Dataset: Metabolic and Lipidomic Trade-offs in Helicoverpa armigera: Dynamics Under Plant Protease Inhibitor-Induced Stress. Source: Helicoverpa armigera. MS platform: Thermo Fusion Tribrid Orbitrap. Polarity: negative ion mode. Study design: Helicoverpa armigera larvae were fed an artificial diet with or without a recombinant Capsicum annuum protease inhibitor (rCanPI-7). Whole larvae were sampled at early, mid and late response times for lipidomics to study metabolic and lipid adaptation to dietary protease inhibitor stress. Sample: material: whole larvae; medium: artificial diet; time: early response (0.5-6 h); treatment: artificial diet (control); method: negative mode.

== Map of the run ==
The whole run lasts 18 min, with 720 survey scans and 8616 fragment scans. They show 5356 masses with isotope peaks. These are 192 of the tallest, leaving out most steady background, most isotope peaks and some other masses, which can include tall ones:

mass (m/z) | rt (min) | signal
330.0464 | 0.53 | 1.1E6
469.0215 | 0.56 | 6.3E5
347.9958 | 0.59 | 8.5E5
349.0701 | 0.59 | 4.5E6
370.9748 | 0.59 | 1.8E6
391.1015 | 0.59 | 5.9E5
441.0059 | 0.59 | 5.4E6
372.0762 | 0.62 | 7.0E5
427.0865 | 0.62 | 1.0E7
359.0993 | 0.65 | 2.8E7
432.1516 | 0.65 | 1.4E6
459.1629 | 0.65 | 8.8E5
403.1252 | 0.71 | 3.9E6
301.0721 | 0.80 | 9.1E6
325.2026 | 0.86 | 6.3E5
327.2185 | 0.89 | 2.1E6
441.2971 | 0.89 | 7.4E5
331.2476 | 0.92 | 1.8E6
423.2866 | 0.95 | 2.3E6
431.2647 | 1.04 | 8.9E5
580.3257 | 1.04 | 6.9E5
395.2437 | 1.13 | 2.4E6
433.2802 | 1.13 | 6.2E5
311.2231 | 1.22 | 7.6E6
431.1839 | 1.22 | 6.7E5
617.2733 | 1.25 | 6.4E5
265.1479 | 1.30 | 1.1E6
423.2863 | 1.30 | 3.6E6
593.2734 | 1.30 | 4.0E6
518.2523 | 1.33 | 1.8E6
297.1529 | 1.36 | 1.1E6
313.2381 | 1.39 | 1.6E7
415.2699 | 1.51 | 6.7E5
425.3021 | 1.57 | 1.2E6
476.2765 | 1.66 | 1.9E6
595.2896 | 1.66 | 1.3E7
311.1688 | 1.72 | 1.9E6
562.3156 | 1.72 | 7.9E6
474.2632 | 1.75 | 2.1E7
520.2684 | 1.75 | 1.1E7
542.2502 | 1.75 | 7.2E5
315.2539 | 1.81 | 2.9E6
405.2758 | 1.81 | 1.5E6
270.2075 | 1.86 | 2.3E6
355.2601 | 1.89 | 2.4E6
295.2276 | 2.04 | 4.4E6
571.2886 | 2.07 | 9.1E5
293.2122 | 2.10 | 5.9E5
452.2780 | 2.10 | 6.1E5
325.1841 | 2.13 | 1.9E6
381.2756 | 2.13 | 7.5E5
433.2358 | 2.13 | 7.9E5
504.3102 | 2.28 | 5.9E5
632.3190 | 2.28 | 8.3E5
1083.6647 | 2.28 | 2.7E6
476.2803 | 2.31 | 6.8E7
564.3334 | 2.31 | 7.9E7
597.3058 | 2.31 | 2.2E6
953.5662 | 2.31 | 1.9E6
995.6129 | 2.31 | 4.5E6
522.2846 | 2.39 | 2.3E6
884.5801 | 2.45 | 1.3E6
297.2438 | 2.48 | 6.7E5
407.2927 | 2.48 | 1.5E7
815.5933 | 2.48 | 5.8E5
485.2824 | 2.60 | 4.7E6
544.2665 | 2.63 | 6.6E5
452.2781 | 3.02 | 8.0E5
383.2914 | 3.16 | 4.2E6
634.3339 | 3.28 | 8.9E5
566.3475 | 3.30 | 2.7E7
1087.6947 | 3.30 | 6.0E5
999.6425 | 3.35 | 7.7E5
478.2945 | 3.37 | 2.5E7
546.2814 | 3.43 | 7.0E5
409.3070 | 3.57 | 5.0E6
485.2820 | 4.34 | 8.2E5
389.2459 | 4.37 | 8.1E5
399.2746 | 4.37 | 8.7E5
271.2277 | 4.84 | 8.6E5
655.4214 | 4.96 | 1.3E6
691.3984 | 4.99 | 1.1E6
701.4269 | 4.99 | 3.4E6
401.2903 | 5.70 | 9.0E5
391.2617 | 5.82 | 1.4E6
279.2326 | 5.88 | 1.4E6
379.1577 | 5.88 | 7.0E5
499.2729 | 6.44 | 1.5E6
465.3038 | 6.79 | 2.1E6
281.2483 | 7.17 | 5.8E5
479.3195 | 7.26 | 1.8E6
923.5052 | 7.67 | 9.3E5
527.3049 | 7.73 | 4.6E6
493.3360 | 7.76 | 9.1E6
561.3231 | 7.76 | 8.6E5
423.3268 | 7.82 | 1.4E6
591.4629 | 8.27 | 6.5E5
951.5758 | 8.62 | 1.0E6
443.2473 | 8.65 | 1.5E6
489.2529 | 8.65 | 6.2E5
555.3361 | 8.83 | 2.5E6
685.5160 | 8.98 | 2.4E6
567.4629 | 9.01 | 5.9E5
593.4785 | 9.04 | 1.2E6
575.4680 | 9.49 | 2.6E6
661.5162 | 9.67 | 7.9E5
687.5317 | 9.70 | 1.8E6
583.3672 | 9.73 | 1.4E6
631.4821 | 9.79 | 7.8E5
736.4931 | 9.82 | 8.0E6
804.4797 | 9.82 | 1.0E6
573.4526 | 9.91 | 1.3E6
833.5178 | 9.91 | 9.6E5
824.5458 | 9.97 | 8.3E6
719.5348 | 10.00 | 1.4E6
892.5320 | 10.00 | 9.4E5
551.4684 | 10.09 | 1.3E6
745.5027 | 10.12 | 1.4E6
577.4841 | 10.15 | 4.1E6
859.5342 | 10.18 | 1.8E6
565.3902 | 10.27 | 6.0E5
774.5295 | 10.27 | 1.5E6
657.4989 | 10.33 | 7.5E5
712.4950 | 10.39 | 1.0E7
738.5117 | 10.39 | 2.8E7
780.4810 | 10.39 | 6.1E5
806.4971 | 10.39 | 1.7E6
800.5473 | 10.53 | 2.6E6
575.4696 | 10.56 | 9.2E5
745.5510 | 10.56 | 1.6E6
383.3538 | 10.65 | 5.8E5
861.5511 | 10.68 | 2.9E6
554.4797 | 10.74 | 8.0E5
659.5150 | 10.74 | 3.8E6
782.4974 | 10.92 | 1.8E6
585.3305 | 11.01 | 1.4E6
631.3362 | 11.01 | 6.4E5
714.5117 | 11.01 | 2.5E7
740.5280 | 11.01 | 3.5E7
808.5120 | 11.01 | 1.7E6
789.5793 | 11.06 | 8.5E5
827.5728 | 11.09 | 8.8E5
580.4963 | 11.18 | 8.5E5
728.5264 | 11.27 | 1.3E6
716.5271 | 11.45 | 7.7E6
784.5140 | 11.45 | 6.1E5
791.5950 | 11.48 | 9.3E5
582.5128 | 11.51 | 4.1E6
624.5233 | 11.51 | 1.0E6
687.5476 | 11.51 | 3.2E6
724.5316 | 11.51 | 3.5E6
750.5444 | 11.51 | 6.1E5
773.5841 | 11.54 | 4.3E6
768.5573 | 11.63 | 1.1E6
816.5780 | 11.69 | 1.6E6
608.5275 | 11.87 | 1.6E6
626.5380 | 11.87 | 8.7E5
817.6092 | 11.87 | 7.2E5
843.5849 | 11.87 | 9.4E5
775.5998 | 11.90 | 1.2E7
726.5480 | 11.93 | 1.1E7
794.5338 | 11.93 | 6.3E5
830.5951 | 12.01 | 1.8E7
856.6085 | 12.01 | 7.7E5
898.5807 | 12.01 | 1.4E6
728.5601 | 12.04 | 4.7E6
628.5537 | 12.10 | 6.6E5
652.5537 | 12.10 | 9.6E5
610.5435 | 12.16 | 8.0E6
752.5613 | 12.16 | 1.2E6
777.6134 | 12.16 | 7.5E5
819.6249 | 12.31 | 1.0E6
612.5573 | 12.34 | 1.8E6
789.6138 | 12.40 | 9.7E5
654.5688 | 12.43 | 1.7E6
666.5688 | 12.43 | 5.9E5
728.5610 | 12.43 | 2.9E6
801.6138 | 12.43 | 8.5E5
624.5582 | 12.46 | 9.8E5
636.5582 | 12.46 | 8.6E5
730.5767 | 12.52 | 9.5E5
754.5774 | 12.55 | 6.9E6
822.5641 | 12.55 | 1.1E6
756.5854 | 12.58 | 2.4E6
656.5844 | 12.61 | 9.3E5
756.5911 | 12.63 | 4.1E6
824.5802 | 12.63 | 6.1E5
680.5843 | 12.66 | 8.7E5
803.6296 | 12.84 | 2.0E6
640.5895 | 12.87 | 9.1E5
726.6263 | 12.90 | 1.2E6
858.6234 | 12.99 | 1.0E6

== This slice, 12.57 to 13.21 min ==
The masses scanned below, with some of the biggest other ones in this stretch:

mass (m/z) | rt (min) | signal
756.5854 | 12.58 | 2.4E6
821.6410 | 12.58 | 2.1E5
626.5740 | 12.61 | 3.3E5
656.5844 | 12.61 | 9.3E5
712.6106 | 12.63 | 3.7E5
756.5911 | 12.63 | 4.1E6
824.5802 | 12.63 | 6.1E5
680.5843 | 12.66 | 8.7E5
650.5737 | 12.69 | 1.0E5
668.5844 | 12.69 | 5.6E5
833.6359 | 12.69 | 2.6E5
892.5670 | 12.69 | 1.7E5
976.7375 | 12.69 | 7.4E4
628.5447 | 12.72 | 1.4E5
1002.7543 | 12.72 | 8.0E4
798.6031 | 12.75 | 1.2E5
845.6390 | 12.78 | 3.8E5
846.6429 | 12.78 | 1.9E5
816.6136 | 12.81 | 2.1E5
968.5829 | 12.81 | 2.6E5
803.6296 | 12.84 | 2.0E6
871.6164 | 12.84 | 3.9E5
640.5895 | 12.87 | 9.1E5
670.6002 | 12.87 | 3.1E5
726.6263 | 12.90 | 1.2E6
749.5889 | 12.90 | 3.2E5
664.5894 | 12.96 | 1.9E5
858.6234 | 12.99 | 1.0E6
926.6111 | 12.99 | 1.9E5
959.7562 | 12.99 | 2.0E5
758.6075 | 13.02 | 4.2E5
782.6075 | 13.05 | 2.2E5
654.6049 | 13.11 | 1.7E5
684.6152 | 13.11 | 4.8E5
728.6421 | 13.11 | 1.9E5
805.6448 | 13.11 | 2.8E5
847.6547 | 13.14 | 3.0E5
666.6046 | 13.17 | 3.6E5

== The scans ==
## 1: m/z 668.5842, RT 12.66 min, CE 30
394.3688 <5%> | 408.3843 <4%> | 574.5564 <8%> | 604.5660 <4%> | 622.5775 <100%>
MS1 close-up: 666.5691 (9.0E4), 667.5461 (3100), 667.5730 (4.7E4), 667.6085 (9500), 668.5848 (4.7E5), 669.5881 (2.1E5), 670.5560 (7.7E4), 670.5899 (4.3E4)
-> Fragments: 622.5775 C39H76NO4-, 574.5564 C38H72NO2-. Composition C40H78NO6-; not identified further. Class: Fatty Acyls.

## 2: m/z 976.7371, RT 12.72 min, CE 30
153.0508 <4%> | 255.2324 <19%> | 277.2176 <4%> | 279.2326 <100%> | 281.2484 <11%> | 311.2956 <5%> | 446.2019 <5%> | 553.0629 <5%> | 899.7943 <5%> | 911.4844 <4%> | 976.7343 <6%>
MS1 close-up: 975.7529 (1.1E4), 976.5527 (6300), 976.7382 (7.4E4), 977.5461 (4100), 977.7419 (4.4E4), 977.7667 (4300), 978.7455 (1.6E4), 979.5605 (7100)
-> Ion formula probably C57H103NO9P-.

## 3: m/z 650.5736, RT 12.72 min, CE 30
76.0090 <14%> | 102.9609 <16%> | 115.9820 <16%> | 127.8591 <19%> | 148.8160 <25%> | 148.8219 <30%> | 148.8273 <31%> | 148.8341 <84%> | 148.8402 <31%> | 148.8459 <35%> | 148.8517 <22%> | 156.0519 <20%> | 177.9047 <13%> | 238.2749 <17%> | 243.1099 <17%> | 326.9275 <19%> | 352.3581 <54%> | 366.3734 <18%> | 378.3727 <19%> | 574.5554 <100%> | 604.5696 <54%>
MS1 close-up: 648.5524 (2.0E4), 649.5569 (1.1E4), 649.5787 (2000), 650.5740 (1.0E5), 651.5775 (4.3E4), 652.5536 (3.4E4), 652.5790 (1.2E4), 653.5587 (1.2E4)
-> Losses from the precursor: CH2O2 to 604.5696. Ion formula probably C40H76NO5-. Much of the strong signal is not assigned to this ion.

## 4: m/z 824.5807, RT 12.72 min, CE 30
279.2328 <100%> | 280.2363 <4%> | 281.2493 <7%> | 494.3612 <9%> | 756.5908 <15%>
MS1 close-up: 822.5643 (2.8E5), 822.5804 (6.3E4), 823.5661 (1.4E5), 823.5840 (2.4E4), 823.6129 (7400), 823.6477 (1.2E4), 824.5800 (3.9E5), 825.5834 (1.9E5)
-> Likely the lipid PE O-38:2 (C43H84NO7P, [M-H+HCOONa]-). Another ion of the same compound would help confirm this.

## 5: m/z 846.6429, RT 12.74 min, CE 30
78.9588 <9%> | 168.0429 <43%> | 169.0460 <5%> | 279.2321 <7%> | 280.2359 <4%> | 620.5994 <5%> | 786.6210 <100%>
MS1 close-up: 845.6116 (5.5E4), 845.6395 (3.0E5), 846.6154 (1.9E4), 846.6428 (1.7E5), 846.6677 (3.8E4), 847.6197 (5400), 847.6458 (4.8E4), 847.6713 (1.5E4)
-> Losses from the precursor: C2H4O2 to 786.6210. A weak lead: SM 40:2;O3, C45H89N2O7P, [M+HCOO]-. The selected precursor is its M+1 isotope peak.

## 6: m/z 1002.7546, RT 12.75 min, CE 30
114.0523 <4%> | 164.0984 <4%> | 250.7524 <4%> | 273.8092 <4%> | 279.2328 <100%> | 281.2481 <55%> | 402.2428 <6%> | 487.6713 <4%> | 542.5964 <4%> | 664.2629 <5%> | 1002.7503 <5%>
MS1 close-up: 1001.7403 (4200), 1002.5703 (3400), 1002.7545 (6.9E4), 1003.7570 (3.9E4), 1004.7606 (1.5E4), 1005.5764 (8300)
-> Ion formula probably C59H105NO9P-.
Ranked candidates for C59H106NO9P [M-H]-:
CCCCCC=CCC=CCCCCCCCC(=O)NCCOP(=O)(O)OCC(COC(=O)CCCCC=CCCCCCCCCCCC)OC(=O)CCCCCCCC=CCC=CCCCCC, p=0.05
CCCCCC=CCC=CCCCCCCCC(=O)NCCOP(=O)(O)OCC(COC(=O)CCCCCCCCCC=CCCCCCC)OC(=O)CCCCCCCC=CCC=CCCCCC, p=0.04
CCCCCC=CCC=CCCCCCCCC(=O)NCCOP(=O)(O)OCC(COC(=O)CCCCCCCC=CCCCCCCCC)OC(=O)CCCCCCCC=CCC=CCCCCC, p=0.04
not listed, p=0.87

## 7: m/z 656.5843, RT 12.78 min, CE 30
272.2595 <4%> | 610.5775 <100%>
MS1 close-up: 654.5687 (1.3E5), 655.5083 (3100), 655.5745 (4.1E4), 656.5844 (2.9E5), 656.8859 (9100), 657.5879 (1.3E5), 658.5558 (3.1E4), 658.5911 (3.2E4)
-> Composition C39H78NO6-; not identified further. Class: Sphingolipids.

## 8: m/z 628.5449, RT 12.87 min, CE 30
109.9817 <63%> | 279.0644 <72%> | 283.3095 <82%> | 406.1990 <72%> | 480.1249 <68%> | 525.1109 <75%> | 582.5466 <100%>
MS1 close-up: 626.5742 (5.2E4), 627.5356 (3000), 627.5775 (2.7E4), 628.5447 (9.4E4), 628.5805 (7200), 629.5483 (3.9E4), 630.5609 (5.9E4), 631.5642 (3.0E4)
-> Reads as inorganic or metal-containing ion. A better scan would help confirm this.

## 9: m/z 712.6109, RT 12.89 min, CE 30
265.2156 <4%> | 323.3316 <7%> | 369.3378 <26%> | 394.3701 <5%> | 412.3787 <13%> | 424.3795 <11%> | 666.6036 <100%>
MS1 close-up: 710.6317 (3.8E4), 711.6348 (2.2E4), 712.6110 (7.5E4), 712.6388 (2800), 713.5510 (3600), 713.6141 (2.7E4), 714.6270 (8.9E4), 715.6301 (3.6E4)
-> Composition C42H82NO7-; not identified further. Class: Sphingolipids.

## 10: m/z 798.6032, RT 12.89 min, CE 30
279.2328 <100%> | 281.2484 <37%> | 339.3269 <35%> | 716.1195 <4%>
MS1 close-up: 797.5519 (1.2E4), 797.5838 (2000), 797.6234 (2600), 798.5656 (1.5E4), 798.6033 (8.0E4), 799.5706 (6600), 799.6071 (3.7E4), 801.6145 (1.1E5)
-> phosphatidylethanolamine; PE 18:2_22:0; C45H86NO8P; [M-H]-.

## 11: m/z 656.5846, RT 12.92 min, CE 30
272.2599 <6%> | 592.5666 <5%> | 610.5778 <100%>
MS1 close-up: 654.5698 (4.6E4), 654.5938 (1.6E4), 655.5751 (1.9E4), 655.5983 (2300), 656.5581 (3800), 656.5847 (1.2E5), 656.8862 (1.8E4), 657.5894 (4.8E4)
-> Composition C39H78NO6-; not identified further. Class: Sphingolipids.

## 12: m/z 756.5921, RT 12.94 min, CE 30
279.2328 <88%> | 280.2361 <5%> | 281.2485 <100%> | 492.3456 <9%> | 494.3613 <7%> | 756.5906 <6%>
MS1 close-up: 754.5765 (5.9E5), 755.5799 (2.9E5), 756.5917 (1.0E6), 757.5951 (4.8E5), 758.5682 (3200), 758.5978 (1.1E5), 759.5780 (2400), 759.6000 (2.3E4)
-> This mass peaks at the same time as that of scan 4, and together they fit one molecule, C43H84NO7P, as [M-H+HCOONa]- there and [M-H]- here. So this ion is probably C43H83NO7P-.

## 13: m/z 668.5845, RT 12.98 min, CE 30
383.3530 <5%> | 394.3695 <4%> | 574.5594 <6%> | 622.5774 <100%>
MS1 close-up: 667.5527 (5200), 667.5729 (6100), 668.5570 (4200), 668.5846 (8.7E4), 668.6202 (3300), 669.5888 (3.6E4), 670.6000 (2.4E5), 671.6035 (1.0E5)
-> Composition C40H78NO6-; not identified further. Class: Fatty Acyls.

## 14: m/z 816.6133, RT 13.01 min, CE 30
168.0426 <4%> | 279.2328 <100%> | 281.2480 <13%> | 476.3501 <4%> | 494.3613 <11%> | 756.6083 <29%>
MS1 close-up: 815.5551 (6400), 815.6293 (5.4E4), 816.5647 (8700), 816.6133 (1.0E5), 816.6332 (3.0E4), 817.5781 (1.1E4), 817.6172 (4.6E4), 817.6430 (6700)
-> Fragments: 494.3613 C25H53NO6P-, 476.3501 C25H51NO5P-, 281.2480 C18H33O2-, 279.2328 C18H31O2-, 168.0426 C4H11NO4P-. Composition C45H87NO9P-; not identified further. Class: Glycerophospholipids.

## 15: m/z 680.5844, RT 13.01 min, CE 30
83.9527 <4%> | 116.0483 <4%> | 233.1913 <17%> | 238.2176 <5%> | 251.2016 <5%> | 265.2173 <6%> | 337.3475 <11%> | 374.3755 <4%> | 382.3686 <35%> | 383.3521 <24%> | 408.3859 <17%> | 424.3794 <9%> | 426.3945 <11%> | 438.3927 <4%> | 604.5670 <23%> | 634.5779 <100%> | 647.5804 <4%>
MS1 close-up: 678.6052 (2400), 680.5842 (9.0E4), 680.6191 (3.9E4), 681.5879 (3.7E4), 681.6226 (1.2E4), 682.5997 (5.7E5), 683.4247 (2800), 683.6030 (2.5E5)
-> Assigned product ions: 634.5779 C40H76NO4-, 382.3686 C24H48NO2-. Composition C41H78NO6-; not identified further. Class: Fatty Acyls.

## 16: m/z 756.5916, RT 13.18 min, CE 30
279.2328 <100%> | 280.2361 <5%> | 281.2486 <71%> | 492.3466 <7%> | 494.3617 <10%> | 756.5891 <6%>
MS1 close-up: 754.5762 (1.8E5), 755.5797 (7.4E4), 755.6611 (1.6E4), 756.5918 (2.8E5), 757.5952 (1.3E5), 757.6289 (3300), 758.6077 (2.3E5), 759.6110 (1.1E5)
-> This mass peaks at the same time as that of scan 4, and together they fit one molecule, C43H84NO7P, as [M-H+HCOONa]- there and [M-H]- here. That would make the ion C43H83NO7P-.

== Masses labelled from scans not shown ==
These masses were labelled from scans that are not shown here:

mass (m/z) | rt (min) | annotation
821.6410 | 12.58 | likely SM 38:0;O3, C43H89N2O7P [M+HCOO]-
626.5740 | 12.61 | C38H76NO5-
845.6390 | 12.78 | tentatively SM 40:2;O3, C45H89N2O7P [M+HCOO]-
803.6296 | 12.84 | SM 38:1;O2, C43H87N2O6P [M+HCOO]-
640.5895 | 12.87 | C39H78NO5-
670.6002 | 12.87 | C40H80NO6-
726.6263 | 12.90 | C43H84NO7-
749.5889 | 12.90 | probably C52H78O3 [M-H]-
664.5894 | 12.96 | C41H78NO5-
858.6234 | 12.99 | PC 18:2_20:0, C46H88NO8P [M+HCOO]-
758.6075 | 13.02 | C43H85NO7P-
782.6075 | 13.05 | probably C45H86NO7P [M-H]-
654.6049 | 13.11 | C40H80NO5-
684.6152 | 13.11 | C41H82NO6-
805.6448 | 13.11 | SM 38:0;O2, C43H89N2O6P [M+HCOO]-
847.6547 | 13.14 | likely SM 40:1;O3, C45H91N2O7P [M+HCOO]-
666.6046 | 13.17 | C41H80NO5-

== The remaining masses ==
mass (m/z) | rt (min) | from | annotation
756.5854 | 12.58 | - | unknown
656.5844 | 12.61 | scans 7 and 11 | C39H78NO6-
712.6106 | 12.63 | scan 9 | C42H82NO7-
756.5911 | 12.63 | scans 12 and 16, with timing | probably [M-H]- of the molecule that gives 824.5802 (likely PE O-38:2)
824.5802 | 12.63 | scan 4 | likely PE O-38:2, C43H84NO7P [M-H+HCOONa]-
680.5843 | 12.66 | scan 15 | C41H78NO6-
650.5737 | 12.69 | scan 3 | tentatively C40H76NO5- (the spectrum may be mixed)
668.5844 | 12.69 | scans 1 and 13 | C40H78NO6-
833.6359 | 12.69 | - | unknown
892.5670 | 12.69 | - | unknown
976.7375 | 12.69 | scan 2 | tentatively C57H103NO9P-
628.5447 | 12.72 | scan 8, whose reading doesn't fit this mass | unknown
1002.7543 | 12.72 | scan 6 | tentatively C59H105NO9P-
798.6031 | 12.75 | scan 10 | PE 18:2_22:0, C45H86NO8P [M-H]-
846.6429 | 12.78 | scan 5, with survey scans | probably an isotope peak of 845.6390
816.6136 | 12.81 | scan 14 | C45H87NO9P-
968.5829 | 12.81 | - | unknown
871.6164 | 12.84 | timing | probably [M+HCOO+HCOONa]- of the molecule that gives 803.6296 (SM 38:1;O2)
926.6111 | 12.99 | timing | probably [M+HCOO+HCOONa]- of the molecule that gives 858.6234 (PC 18:2_20:0)
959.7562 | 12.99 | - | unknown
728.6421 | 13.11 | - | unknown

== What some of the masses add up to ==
- At 12.63 min, 2 masses probably come from one molecule, likely PE O-38:2 (C43H84NO7P): 824.5802 [M-H+HCOONa]- and 756.5911 [M-H]-.
- At 12.84 min, 2 masses probably come from one molecule, SM 38:1;O2 (C43H87N2O6P): 803.6296 [M+HCOO]- and 871.6164 [M+HCOO+HCOONa]-.
- At 12.99 min, 2 masses probably come from one molecule, PC 18:2_20:0 (C46H88NO8P): 858.6234 [M+HCOO]- and 926.6111 [M+HCOO+HCOONa]-.